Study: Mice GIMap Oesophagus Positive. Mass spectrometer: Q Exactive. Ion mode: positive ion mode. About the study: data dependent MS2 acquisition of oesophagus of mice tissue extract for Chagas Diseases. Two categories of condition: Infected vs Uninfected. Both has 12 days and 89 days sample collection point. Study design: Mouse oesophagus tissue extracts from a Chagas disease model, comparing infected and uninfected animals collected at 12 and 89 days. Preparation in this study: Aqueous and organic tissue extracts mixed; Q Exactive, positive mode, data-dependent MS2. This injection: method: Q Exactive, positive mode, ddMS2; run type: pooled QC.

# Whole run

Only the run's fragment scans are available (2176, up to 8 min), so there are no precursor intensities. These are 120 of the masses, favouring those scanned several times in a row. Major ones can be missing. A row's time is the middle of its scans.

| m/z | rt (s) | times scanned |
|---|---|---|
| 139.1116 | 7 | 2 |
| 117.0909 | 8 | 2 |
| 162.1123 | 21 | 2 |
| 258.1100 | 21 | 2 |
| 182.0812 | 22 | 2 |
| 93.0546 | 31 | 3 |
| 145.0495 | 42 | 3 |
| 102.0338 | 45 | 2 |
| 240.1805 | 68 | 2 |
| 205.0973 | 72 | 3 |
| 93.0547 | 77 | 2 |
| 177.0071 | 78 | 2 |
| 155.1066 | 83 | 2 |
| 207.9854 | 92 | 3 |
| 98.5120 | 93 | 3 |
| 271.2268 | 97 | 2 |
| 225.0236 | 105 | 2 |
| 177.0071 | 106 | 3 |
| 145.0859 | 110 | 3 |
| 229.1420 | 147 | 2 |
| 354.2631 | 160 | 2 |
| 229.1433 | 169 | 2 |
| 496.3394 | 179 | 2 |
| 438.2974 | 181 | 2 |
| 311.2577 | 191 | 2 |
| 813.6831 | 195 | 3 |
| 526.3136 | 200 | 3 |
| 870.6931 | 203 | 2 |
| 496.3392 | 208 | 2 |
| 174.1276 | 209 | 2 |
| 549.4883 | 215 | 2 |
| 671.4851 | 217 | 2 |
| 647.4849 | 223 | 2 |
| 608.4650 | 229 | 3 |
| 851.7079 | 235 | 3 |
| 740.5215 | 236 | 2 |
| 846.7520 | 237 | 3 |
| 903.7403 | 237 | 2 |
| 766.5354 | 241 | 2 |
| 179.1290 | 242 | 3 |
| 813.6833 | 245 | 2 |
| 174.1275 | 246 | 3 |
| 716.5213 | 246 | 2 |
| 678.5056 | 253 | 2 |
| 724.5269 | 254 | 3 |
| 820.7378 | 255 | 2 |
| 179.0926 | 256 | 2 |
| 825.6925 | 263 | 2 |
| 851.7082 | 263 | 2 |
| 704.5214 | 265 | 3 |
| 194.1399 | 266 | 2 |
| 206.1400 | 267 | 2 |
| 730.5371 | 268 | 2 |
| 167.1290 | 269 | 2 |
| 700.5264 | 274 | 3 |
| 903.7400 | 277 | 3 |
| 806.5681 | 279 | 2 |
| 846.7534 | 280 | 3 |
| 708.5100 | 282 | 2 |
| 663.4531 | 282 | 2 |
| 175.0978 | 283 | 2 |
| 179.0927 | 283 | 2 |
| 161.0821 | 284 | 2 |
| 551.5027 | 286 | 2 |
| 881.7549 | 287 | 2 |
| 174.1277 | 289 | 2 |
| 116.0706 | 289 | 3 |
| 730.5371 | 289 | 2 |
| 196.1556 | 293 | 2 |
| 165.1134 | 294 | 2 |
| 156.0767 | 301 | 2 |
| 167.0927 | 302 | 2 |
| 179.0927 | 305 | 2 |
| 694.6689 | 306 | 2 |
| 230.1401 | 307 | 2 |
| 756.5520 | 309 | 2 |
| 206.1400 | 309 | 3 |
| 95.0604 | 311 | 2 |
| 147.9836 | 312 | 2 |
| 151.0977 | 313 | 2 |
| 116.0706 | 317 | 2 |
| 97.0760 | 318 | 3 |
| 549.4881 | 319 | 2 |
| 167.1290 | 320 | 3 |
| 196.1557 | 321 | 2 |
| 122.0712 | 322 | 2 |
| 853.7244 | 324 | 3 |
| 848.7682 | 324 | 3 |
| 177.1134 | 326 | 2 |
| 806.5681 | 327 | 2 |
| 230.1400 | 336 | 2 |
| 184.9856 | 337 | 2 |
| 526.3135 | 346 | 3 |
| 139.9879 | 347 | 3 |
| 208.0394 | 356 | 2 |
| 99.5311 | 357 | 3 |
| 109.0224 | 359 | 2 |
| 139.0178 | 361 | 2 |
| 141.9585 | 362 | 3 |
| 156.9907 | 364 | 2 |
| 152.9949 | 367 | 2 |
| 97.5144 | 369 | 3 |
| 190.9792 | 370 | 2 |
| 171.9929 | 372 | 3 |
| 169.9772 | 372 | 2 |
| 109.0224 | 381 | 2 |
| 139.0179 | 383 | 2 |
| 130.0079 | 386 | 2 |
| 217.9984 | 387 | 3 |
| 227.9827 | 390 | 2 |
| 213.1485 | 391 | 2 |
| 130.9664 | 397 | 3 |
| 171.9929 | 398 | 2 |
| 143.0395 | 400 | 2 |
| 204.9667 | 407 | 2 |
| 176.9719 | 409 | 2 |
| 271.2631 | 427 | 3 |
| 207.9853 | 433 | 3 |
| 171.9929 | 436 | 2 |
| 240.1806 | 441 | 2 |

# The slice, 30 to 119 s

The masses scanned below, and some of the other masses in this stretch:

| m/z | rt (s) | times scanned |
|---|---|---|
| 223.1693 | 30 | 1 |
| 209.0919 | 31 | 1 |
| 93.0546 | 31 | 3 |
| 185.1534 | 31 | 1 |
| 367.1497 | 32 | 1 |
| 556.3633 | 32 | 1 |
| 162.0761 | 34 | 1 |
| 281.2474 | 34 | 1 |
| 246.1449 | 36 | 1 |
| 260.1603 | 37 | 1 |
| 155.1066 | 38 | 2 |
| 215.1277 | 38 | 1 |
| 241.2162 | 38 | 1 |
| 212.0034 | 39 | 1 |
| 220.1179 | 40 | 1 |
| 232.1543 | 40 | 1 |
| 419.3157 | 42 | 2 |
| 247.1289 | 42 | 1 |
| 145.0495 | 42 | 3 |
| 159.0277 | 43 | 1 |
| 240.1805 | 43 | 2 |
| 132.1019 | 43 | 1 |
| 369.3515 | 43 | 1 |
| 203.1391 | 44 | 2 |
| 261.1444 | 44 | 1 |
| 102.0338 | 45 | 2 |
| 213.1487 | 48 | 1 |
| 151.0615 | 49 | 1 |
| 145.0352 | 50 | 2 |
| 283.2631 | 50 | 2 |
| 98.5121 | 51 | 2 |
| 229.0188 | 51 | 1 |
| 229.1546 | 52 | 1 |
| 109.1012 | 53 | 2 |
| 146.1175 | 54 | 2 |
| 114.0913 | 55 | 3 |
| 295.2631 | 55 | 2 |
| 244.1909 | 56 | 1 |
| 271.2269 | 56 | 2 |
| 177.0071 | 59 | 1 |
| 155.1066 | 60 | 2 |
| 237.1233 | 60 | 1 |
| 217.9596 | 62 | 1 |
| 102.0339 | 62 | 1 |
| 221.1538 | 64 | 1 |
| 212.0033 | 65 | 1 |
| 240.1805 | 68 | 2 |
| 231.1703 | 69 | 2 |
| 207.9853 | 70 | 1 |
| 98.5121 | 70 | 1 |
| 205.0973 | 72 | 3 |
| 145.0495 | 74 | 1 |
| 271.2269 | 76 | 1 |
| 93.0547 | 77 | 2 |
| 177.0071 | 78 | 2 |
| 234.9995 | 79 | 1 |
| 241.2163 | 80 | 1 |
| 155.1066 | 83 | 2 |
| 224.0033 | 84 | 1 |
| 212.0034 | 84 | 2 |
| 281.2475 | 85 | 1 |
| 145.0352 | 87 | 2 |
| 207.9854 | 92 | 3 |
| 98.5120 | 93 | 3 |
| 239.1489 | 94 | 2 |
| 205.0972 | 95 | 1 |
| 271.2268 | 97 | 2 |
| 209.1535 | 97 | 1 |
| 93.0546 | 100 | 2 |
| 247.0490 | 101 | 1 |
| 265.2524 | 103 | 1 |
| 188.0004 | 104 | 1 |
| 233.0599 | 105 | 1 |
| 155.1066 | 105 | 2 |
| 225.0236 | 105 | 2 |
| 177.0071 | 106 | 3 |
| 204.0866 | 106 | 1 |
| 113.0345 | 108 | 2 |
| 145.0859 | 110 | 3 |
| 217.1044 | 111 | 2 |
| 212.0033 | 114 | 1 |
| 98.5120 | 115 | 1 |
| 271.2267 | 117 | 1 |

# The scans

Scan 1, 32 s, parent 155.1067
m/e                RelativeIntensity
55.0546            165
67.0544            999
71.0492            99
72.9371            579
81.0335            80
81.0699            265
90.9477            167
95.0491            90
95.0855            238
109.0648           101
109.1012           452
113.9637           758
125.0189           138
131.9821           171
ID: C9H15O2+; most likely C9H14O2 as [M+H]+. No structure assigned.
Peak assignments: 55.0546 = C4H7+ loss of C5H8O2; 67.0544 = C5H7+ loss of C4H8O2; 71.0492 = C4H7O+ loss of C5H8O; 81.0335 = C5H5O+ loss of C4H10O; 81.0699 = C6H9+ loss of C3H6O2; 95.0491 = C6H7O+ loss of C3H8O; 95.0855 = C7H11+ loss of C2H4O2; 109.0648 = C7H9O+ loss of C2H6O; 109.1012 = C8H13+ loss of CH2O2
Possible structures for C9H14O2 [M+H]+ (probability): 2-nonen-4-olide, CCCCCC1C=CC(=O)O1: 0.12; something else: 0.88

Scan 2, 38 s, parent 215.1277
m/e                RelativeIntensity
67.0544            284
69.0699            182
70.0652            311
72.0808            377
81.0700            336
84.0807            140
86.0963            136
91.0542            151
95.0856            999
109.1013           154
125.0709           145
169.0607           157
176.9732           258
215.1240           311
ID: Precursor loses C6H10O4 to 69.0699. Small ions: 109.1013 C8H13+, 95.0856 C7H11+, 86.0963 C5H12N+, 84.0807 C5H10N+, 81.0700 C6H9+, 72.0808 C4H10N+, 70.0652 C4H8N+, 69.0699 C5H9+, 67.0544 C5H7+. Possible markers: 70.0652 (proline immonium). Formula: undetermined. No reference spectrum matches.

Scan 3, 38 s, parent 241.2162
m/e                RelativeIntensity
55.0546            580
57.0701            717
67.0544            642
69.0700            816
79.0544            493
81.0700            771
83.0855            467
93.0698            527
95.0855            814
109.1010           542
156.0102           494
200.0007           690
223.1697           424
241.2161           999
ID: Small ions: 109.1010 C8H13+, 95.0855 C7H11+, 83.0855 C6H11+, 81.0700 C6H9+, 69.0700 C5H9+, 67.0544 C5H7+, 57.0701 C4H9+, 55.0546 C4H7+. Formula: undetermined. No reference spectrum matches.

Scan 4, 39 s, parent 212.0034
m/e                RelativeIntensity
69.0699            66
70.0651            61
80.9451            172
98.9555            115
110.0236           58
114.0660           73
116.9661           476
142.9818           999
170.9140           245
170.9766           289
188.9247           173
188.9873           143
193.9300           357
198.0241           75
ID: Reads as inorganic or metal-containing ion. This scan alone may not settle the call.

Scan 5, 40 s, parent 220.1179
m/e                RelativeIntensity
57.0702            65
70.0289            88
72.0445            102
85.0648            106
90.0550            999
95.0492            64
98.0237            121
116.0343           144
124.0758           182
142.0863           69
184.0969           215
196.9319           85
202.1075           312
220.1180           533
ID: [M+H]+, C9H17NO5, CC(C)(CO)C(O)C(=O)NCCC(=O)O, pantothenic acid [level 2].
Peak assignments: 57.0702 = C4H9+ loss of C5H9NO5; 70.0289 = C3H4NO+ loss of C6H14O4; 72.0445 = C3H6NO+ loss of C6H12O4; 85.0648 = C5H9O+ loss of C4H9NO4; 90.0550 = C3H8NO2+ loss of C6H10O3; 95.0492 = C6H7O+; 98.0237 = C4H4NO2+; 116.0343 = C4H6NO3+ loss of C5H12O2; 124.0758 = C7H10NO+; 142.0863 = C7H12NO2+ loss of C2H6O3; 184.0969 = C9H14NO3+ loss of 2 H2O; 202.1075 = C9H16NO4+ loss of H2O; 220.1180 = precursor

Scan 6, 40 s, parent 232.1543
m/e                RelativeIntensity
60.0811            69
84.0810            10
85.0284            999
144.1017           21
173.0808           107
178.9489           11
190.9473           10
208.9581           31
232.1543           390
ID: Level 3: CAR 4:0 | C11H21NO4 | [M+H]+.
Peak assignments: 60.0811 = C3H10N+ loss of C8H12O4; 85.0284 = C4H5O2+ loss of C7H17NO2; 173.0808 = C8H13O4+ loss of C3H9N; 232.1543 = precursor

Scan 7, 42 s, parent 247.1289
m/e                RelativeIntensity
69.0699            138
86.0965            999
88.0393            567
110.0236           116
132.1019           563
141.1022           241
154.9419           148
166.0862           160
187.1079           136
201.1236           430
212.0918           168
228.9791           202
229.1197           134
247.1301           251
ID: Level 3: C10H18N2O5 | [M+H]+ | aspartylleucine or isomer | CC(C)CC(NC(=O)C(N)CC(=O)O)C(=O)O.
Peak assignments: 69.0699 = C5H9+ loss of C5H10N2O5; 86.0965 = C5H12N+ loss of C5H7NO5; 88.0393 = C3H6NO2+ loss of C7H13NO3; 110.0236 = C5H4NO2+; 132.1019 = C6H14NO2+ loss of C4H5NO3; 141.1022 = C7H13N2O+ loss of C3H6O4; 166.0862 = C9H12NO2+; 187.1079 = C8H15N2O3+ loss of C2H4O2; 201.1236 = C9H17N2O3+ loss of CH2O2; 212.0918 = C10H14NO4+ loss of H2O + NH3; 247.1301 = precursor

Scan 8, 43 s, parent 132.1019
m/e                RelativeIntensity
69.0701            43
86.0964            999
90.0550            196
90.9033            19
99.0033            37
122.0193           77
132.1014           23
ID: C6H14NO2+; most likely C6H13NO2 as [M+H]+. No structure assigned.
Peak assignments: 69.0701 = C5H9+ loss of CH5NO2; 86.0964 = C5H12N+ loss of CH2O2; 90.0550 = C3H8NO2+ loss of C3H6; 132.1014 = precursor
Possible structures for C6H13NO2 [M+H]+ (probability): Leucine, CC(C)CC(N)C(=O)O: 0.21; Isoleucine, CCC(C)C(N)C(=O)O: 0.13; Norleucine, CCCCC(N)C(=O)O: 0.03; something else: 0.63

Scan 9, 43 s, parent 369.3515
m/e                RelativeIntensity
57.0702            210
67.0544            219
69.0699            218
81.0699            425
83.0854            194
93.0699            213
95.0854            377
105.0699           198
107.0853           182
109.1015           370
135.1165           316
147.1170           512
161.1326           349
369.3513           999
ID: Formula only (level 4): ion C27H45+; adduct uncertain.
Peak assignments: 57.0702 = C4H9+; 67.0544 = C5H7+; 69.0699 = C5H9+; 81.0699 = C6H9+; 83.0854 = C6H11+; 93.0699 = C7H9+; 95.0854 = C7H11+; 105.0699 = C8H9+; 107.0853 = C8H11+; 109.1015 = C8H13+; 135.1165 = C10H15+; 147.1170 = C11H15+; 161.1326 = C12H17+; 369.3513 = precursor

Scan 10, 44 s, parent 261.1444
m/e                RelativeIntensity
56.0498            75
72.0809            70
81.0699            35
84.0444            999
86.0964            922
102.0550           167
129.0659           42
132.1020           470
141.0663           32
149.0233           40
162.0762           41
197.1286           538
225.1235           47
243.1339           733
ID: C11H21N2O5+; most likely C11H20N2O5 as [M+H]+. No structure assigned. Class: Carboxylic acids and derivatives.
Peak assignments: 56.0498 = C3H6N+; 72.0809 = C4H10N+ loss of C7H11NO5; 84.0444 = C4H6NO+ loss of C7H15NO4; 86.0964 = C5H12N+ loss of C6H9NO5; 102.0550 = C4H8NO2+ loss of C7H13NO3; 129.0659 = C5H9N2O2+ loss of C6H12O3; 132.1020 = C6H14NO2+ loss of C5H7NO3; 162.0762 = C6H12NO4+ loss of C5H9NO; 197.1286 = C10H17N2O2+ loss of CH2O2 + H2O; 225.1235 = C11H17N2O3+ loss of 2 H2O; 243.1339 = C11H19N2O4+ loss of H2O
Possible structures for C11H20N2O5 [M+H]+ (probability): glutamylisoleucine, CCC(C)C(NC(=O)C(N)CCC(=O)O)C(=O)O: 0.43; Glu-Leu, CC(C)CC(NC(=O)C(N)CCC(=O)O)C(=O)O: 0.03; gamma-Glu-Ile, CCC(C)C(NC(=O)CCC(N)C(=O)O)C(=O)O: 0.03; something else: 0.51

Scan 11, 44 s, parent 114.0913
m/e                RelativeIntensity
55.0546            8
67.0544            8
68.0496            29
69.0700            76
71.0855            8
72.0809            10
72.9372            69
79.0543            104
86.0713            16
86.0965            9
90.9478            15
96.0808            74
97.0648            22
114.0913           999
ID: C6H12NO+; most likely C6H11NO as [M+H]+. No structure assigned.
Peak assignments: 55.0546 = C4H7+ loss of C2H5NO; 67.0544 = C5H7+ loss of CH5NO; 68.0496 = C4H6N+ loss of C2H6O; 69.0700 = C5H9+ loss of CH3NO; 71.0855 = C5H11+ loss of HNCO; 72.0809 = C4H10N+ loss of C2H2O; 79.0543 = C6H7+ loss of H2O + NH3; 86.0965 = C5H12N+ loss of CO; 96.0808 = C6H10N+ loss of H2O; 97.0648 = C6H9O+ loss of NH3; 114.0913 = precursor
Possible structures (probability): Caprolactam, OC1=NCCCCC1 as [M+H]+: 0.36; Aminocaproic acid, NCCCCCC(=O)O as [M+H-H2O]+: 0.04; something else: 0.60

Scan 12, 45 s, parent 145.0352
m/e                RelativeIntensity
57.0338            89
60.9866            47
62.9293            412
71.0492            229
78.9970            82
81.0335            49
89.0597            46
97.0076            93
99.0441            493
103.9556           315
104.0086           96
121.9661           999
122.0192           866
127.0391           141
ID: Small ions: 99.0441 C5H7O2+, 71.0492 C4H7O+. Formula: undetermined. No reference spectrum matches.

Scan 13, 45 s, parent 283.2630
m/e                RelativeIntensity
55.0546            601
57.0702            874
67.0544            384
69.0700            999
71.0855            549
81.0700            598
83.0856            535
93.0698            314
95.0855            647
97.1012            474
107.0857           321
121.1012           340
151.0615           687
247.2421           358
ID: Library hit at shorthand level: FA 18:1 | C18H34O2 | [M+H]+.
Peak assignments: 55.0546 = C4H7+; 57.0702 = C4H9+; 67.0544 = C5H7+; 69.0700 = C5H9+; 71.0855 = C5H11+; 81.0700 = C6H9+; 83.0856 = C6H11+; 93.0698 = C7H9+; 95.0855 = C7H11+ loss of C11H24O2; 97.1012 = C7H13+ loss of C11H22O2; 107.0857 = C8H11+; 121.1012 = C9H13+; 247.2421 = C18H31+ loss of 2 H2O

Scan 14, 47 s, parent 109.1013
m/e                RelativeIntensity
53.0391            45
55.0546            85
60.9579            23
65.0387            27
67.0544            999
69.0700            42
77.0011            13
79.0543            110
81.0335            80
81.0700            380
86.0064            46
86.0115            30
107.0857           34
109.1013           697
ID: Composition C8H13+; not identified further.
Peak assignments: 53.0391 = C4H5+ loss of C4H8; 55.0546 = C4H7+ loss of C4H6; 67.0544 = C5H7+ loss of C3H6; 69.0700 = C5H9+ loss of C3H4; 79.0543 = C6H7+ loss of C2H6; 81.0700 = C6H9+ loss of C2H4; 109.1013 = precursor

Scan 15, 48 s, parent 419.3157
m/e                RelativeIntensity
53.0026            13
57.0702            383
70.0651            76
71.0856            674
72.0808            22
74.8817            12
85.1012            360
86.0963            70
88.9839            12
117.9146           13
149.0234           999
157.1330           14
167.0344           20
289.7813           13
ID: Formula only (level 4): ion C26H43O4+; adduct uncertain.
Peak assignments: 57.0702 = C4H9+; 71.0856 = C5H11+; 85.1012 = C6H13+; 149.0234 = C8H5O3+

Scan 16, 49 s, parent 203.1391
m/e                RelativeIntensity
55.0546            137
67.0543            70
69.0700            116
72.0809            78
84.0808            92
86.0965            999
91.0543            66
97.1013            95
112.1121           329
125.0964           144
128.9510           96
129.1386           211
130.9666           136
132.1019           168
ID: C9H19N2O3+; most likely C9H18N2O3 as [M+H]+. No structure assigned.
Peak assignments: 55.0546 = C4H7+ loss of C5H12N2O3; 67.0543 = C5H7+ loss of C4H12N2O3; 69.0700 = C5H9+ loss of C4H10N2O3; 72.0809 = C4H10N+ loss of C5H9NO3; 84.0808 = C5H10N+ loss of C4H9NO3; 86.0965 = C5H12N+ loss of C4H7NO3; 91.0543 = C7H7+; 97.1013 = C7H13+ loss of C2H6N2O3; 112.1121 = C7H14N+ loss of C2H5NO3; 125.0964 = C8H13O+ loss of CH6N2O2; 129.1386 = C7H17N2+ loss of C2H2O3; 132.1019 = C6H14NO2+ loss of C3H5NO
Possible structures for C9H18N2O3 [M+H]+ (probability): Ala-Leu, CC(C)CC(NC(=O)C(C)N)C(=O)O: 0.17; Ala-Ile, CCC(C)C(NC(=O)C(C)N)C(=O)O: 0.05; something else: 0.78

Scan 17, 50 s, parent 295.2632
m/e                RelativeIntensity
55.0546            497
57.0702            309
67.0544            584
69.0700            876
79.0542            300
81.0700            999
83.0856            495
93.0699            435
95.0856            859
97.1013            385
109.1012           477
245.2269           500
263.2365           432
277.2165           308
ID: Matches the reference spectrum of FA 18:1;O methyl ester: C19H36O3, ion [M+H-H2O]+.
Peak assignments: 55.0546 = C4H7+; 57.0702 = C4H9+; 67.0544 = C5H7+; 69.0700 = C5H9+; 79.0542 = C6H7+; 81.0700 = C6H9+; 83.0856 = C6H11+; 93.0699 = C7H9+; 95.0856 = C7H11+; 97.1013 = C7H13+ loss of C12H22O2; 109.1012 = C8H13+ loss of C11H22O2; 245.2269 = C18H29+; 263.2365 = C18H31O+ loss of CH4O

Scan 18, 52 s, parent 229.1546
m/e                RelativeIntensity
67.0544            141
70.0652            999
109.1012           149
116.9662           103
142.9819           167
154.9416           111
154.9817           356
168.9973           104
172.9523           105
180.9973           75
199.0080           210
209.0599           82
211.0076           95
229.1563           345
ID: C11H21N2O3+; most likely C11H20N2O3 as [M+H]+. No structure assigned. Class: Carboxylic acids and derivatives.
Peak assignments: 67.0544 = C5H7+ loss of C6H14N2O3; 70.0652 = C4H8N+ loss of C7H13NO3; 109.1012 = C8H13+ loss of C3H8N2O3; 229.1563 = precursor

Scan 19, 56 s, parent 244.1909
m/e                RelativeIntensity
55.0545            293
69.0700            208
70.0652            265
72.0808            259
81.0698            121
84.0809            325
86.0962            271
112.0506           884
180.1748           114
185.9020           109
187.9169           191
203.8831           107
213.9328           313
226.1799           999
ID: C13H26NO3+; most likely C13H25NO3 as [M+H]+. No structure assigned.
Peak assignments: 55.0545 = C4H7+ loss of C9H19NO3; 69.0700 = C5H9+ loss of C8H17NO3; 70.0652 = C4H8N+ loss of C9H18O3; 72.0808 = C4H10N+ loss of C9H16O3; 81.0698 = C6H9+ loss of C7H17NO3; 84.0809 = C5H10N+ loss of C8H16O3; 86.0962 = C5H12N+ loss of C8H14O3; 180.1748 = C12H22N+ loss of CH2O2 + H2O; 226.1799 = C13H24NO2+ loss of H2O

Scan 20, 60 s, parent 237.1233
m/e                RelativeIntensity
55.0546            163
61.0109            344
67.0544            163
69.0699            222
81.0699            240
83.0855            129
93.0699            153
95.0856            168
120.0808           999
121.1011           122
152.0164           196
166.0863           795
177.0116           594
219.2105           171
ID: C12H17N2O3+; most likely C12H16N2O3 as [M+H]+. No structure assigned.
Peak assignments: 55.0546 = C4H7+ loss of C8H10N2O3; 67.0544 = C5H7+ loss of C7H10N2O3; 69.0699 = C5H9+ loss of C7H8N2O3; 81.0699 = C6H9+ loss of C6H8N2O3; 83.0855 = C6H11+ loss of C6H6N2O3; 93.0699 = C7H9+ loss of C5H8N2O3; 95.0856 = C7H11+ loss of C5H6N2O3; 120.0808 = C8H10N+ loss of C4H7NO3; 121.1011 = C9H13+ loss of C3H4N2O3; 166.0863 = C9H12NO2+ loss of C3H5NO
Possible structures for C12H16N2O3 [M+H]+ (probability): Ala-phe, CC(N)C(=O)NC(Cc1ccccc1)C(=O)O: 0.25; beta-Ala-Phe, NCCC(=O)NC(Cc1ccccc1)C(=O)O: 0.04; something else: 0.71

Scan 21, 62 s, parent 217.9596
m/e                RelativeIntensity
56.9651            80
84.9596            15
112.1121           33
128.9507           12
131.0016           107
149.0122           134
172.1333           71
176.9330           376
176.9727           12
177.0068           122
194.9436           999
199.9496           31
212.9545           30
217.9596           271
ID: Probably not a sample metabolite as such: salt cluster ion, C4H7NO3NaK2+.

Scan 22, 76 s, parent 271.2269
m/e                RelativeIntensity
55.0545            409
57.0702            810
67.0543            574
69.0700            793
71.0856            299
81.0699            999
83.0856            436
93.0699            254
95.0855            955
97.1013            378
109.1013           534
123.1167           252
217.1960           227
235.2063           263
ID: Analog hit: FA 18:2;O | [M+H]+ | delta -26.0157 | -C2H2. Formula C16H30O3, [M+H]+. Most simply C2H2 fewer, position undetermined. The link is tentative.
Peak assignments: 55.0545 = C4H7+; 57.0702 = C4H9+; 67.0543 = C5H7+; 69.0700 = C5H9+; 71.0856 = C5H11+; 81.0699 = C6H9+ loss of C10H22O3; 83.0856 = C6H11+ loss of C10H20O3; 93.0699 = C7H9+; 95.0855 = C7H11+ loss of C9H20O3; 97.1013 = C7H13+ loss of C9H18O3; 109.1013 = C8H13+ loss of C8H18O3; 123.1167 = C9H15+ loss of C7H16O3; 217.1960 = C16H25+ loss of 3 H2O; 235.2063 = C16H27O+ loss of 2 H2O

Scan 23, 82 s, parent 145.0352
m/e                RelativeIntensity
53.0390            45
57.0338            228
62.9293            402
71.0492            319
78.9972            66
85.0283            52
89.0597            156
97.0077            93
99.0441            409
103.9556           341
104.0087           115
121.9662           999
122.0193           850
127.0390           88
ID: Small ions: 99.0441 C5H7O2+, 85.0283 C4H5O2+, 71.0492 C4H7O+. Formula: undetermined. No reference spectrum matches.

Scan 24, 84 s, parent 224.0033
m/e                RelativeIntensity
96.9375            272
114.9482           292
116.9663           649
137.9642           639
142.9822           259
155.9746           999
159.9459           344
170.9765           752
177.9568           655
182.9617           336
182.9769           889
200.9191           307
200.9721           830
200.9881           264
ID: Reads as inorganic or metal-containing ion.

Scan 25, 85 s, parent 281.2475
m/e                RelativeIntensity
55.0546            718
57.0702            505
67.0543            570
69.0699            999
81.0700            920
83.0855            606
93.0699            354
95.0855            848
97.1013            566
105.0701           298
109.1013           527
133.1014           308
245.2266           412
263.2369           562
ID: Lipid FA 18:2 (C18H32O2, [M+H]+), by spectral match. The chain is known only by its carbons and double bonds.
Peak assignments: 55.0546 = C4H7+; 57.0702 = C4H9+; 67.0543 = C5H7+; 69.0699 = C5H9+; 81.0700 = C6H9+; 83.0855 = C6H11+ loss of C12H22O2; 93.0699 = C7H9+ loss of C11H24O2; 95.0855 = C7H11+ loss of C11H22O2; 97.1013 = C7H13+ loss of C11H20O2; 105.0701 = C8H9+; 109.1013 = C8H13+ loss of C10H20O2; 133.1014 = C10H13+; 245.2266 = C18H29+ loss of 2 H2O; 263.2369 = C18H31O+ loss of H2O

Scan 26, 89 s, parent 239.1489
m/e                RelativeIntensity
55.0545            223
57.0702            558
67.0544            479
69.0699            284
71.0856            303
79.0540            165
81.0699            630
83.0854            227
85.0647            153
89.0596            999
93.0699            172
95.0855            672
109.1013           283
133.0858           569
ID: Composition C10H23O6+; not identified further.
Peak assignments: 55.0545 = C4H7+; 57.0702 = C4H9+ loss of C6H14O6; 67.0544 = C5H7+; 69.0699 = C5H9+; 71.0856 = C5H11+ loss of C5H12O6; 79.0540 = C6H7+; 81.0699 = C6H9+; 83.0854 = C6H11+; 85.0647 = C5H9O+; 89.0596 = C4H9O2+ loss of C6H14O4; 93.0699 = C7H9+; 95.0855 = C7H11+; 109.1013 = C8H13+; 133.0858 = C6H13O3+ loss of C4H10O3

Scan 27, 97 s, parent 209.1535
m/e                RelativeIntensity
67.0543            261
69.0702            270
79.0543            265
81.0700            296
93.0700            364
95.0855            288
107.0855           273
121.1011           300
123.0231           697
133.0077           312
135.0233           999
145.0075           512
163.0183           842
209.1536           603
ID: Best ion formula, uncertain: C13H21O2+.

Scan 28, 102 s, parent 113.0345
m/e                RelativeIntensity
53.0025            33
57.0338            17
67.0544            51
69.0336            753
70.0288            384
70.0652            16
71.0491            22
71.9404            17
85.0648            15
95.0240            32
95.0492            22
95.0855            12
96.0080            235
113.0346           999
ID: Tentatively Uracil, O=c1cc[nH]c(=O)[nH]1 (C4H4N2O2, [M+H]+).

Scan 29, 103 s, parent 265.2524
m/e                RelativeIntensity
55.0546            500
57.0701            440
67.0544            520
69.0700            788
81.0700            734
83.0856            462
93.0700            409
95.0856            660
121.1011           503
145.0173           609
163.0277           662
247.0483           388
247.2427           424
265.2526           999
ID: C18H33O+; most likely C18H34O2 as [M+H-H2O]+. No structure assigned.
Peak assignments: 55.0546 = C4H7+; 57.0701 = C4H9+; 67.0544 = C5H7+ loss of C13H26O; 69.0700 = C5H9+ loss of C13H24O; 81.0700 = C6H9+ loss of C12H24O; 83.0856 = C6H11+ loss of C12H22O; 93.0700 = C7H9+ loss of C11H24O; 95.0856 = C7H11+ loss of C11H22O; 121.1011 = C9H13+ loss of C9H20O; 247.2427 = C18H31+ loss of H2O; 265.2526 = precursor

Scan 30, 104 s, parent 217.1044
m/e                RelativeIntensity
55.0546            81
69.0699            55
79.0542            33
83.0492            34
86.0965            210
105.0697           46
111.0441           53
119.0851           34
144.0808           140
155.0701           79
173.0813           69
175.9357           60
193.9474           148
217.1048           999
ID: Small ions: 173.0813 C8H13O4+, 119.0851 C9H11+, 105.0697 C8H9+, 86.0965 C5H12N+, 79.0542 C6H7+, 55.0546 C4H7+. Possible markers: 86.0965 (leucine or isoleucine immonium). Formula: undetermined. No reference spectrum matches.

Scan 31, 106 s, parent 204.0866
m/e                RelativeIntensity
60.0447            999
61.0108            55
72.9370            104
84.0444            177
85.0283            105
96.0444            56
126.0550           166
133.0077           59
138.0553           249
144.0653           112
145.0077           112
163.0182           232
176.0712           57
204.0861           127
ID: Likely N-acetylglucosamine, CC(=O)NC1C(O)OC(CO)C(O)C1O or a close isomer (C8H15NO6, [M+H-H2O]+).
Peak assignments: 60.0447 = C2H6NO+ loss of C6H8O4; 84.0444 = C4H6NO+ loss of C4H8O4; 85.0283 = C4H5O2+ loss of C4H9NO3; 96.0444 = C5H6NO+ loss of C3H8O4; 126.0550 = C6H8NO2+ loss of C2H6O3; 138.0553 = C7H8NO2+; 144.0653 = C6H10NO3+ loss of C2H4O2; 204.0861 = precursor
Possible structures (probability): N-acetylglucosamine, CC(=O)NC1C(O)OC(CO)C(O)C1O as [M+H-H2O]+: 0.28; N-Acetyl-glucopyranosylamine, CC(=O)NC1OC(CO)C(O)C(O)C1O as [M+H-H2O]+: 0.10; CC1=NC2C(O1)OC(CO)C(O)C2O as [M+H]+: 0.04; something else: 0.58

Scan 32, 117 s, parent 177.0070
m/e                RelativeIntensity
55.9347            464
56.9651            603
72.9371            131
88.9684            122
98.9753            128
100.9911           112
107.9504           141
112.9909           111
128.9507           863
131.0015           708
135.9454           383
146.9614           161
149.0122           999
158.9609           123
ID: Reads as inorganic or metal-containing ion.

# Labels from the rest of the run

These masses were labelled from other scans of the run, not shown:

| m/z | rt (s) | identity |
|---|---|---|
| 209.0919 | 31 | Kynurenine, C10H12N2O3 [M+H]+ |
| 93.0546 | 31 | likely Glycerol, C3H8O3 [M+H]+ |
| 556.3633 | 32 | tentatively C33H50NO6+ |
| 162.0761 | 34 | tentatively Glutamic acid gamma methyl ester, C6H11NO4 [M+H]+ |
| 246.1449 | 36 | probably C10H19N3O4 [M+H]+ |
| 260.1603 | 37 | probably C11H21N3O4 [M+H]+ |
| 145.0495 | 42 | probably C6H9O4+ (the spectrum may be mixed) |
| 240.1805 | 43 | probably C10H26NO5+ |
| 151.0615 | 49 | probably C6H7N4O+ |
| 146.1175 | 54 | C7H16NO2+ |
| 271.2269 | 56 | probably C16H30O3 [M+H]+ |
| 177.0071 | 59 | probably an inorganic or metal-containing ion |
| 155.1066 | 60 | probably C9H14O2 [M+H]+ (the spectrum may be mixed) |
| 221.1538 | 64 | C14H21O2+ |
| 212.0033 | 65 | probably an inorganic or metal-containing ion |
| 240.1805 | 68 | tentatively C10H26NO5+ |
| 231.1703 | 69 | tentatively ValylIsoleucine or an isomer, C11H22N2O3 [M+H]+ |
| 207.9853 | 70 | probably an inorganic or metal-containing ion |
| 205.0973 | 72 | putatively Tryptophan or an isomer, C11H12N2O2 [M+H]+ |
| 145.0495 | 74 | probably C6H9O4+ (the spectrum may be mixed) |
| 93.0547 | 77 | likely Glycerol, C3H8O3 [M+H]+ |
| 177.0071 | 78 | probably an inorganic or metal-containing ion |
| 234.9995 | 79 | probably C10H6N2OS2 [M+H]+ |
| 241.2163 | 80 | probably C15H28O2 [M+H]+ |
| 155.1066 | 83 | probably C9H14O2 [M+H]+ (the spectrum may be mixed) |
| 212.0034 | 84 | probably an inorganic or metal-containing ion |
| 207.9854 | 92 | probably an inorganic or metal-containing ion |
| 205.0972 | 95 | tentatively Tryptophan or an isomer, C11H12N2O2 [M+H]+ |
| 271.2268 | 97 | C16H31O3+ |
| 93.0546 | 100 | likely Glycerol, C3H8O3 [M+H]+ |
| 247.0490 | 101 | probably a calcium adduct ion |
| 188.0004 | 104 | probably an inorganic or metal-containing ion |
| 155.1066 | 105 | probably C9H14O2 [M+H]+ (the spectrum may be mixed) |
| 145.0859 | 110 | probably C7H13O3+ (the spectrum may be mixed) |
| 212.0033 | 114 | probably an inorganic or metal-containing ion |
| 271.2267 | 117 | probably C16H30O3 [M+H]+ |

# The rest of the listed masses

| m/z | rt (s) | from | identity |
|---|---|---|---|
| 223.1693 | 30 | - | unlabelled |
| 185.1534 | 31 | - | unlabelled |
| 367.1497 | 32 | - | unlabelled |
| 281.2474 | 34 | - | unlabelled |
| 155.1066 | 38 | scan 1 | probably C9H14O2 [M+H]+ |
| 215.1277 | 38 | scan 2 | unlabelled |
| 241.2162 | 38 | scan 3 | unlabelled |
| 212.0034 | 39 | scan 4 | probably an inorganic or metal-containing ion |
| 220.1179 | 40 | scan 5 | putatively pantothenic acid, C9H17NO5 [M+H]+ |
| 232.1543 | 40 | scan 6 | CAR 4:0, C11H21NO4 [M+H]+ |
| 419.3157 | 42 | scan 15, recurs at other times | C26H43O4+ (perhaps background, or a peak's tail) |
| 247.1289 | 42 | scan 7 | tentatively aspartylleucine or an isomer, C10H18N2O5 [M+H]+ |
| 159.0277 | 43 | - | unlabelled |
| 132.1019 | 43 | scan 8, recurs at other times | probably C6H13NO2 [M+H]+ (perhaps background, or a peak's tail) |
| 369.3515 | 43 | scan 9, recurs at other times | C27H45+ (perhaps background, or a peak's tail) |
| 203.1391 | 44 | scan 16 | probably C9H18N2O3 [M+H]+ |
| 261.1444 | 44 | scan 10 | probably C11H20N2O5 [M+H]+ |
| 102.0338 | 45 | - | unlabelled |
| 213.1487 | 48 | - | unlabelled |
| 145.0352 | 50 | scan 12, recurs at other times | unlabelled (perhaps background, or a peak's tail) |
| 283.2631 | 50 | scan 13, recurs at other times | putatively FA 18:1, C18H34O2 [M+H]+ (perhaps background, or a peak's tail) |
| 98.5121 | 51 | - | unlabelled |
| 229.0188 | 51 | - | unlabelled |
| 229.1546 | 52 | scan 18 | probably C11H20N2O3 [M+H]+ |
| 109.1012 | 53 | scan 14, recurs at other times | C8H13+ (perhaps background, or a peak's tail) |
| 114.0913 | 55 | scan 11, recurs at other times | probably C6H11NO [M+H]+ (perhaps background, or a peak's tail) |
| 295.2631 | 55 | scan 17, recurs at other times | putatively FA 18:1;O methyl ester, C19H36O3 [M+H-H2O]+ (perhaps background, or a peak's tail) |
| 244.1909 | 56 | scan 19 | probably C13H25NO3 [M+H]+ |
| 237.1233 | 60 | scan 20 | probably C12H16N2O3 [M+H]+ |
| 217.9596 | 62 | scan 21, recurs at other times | probably a salt cluster ion (perhaps background, or a peak's tail) |
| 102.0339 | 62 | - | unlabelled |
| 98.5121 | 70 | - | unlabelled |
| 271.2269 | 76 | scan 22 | probably C16H30O3 [M+H]+ |
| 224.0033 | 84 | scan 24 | probably an inorganic or metal-containing ion |
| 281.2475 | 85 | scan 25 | putatively FA 18:2, C18H32O2 [M+H]+ |
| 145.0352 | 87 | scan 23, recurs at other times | unlabelled (perhaps background, or a peak's tail) |
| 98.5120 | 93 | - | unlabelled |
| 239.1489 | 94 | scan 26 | C10H23O6+ |
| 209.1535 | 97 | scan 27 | tentatively C13H21O2+ |
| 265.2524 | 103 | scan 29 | probably C18H34O2 [M+H-H2O]+ |
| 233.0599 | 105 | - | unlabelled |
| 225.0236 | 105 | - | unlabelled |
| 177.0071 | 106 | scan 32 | probably an inorganic or metal-containing ion |
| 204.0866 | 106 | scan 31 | likely N-acetylglucosamine or an isomer, C8H15NO6 [M+H-H2O]+ |
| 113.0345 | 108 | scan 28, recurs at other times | tentatively Uracil, C4H4N2O2 [M+H]+ (perhaps background, or a peak's tail) |
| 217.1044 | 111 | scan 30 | unlabelled |
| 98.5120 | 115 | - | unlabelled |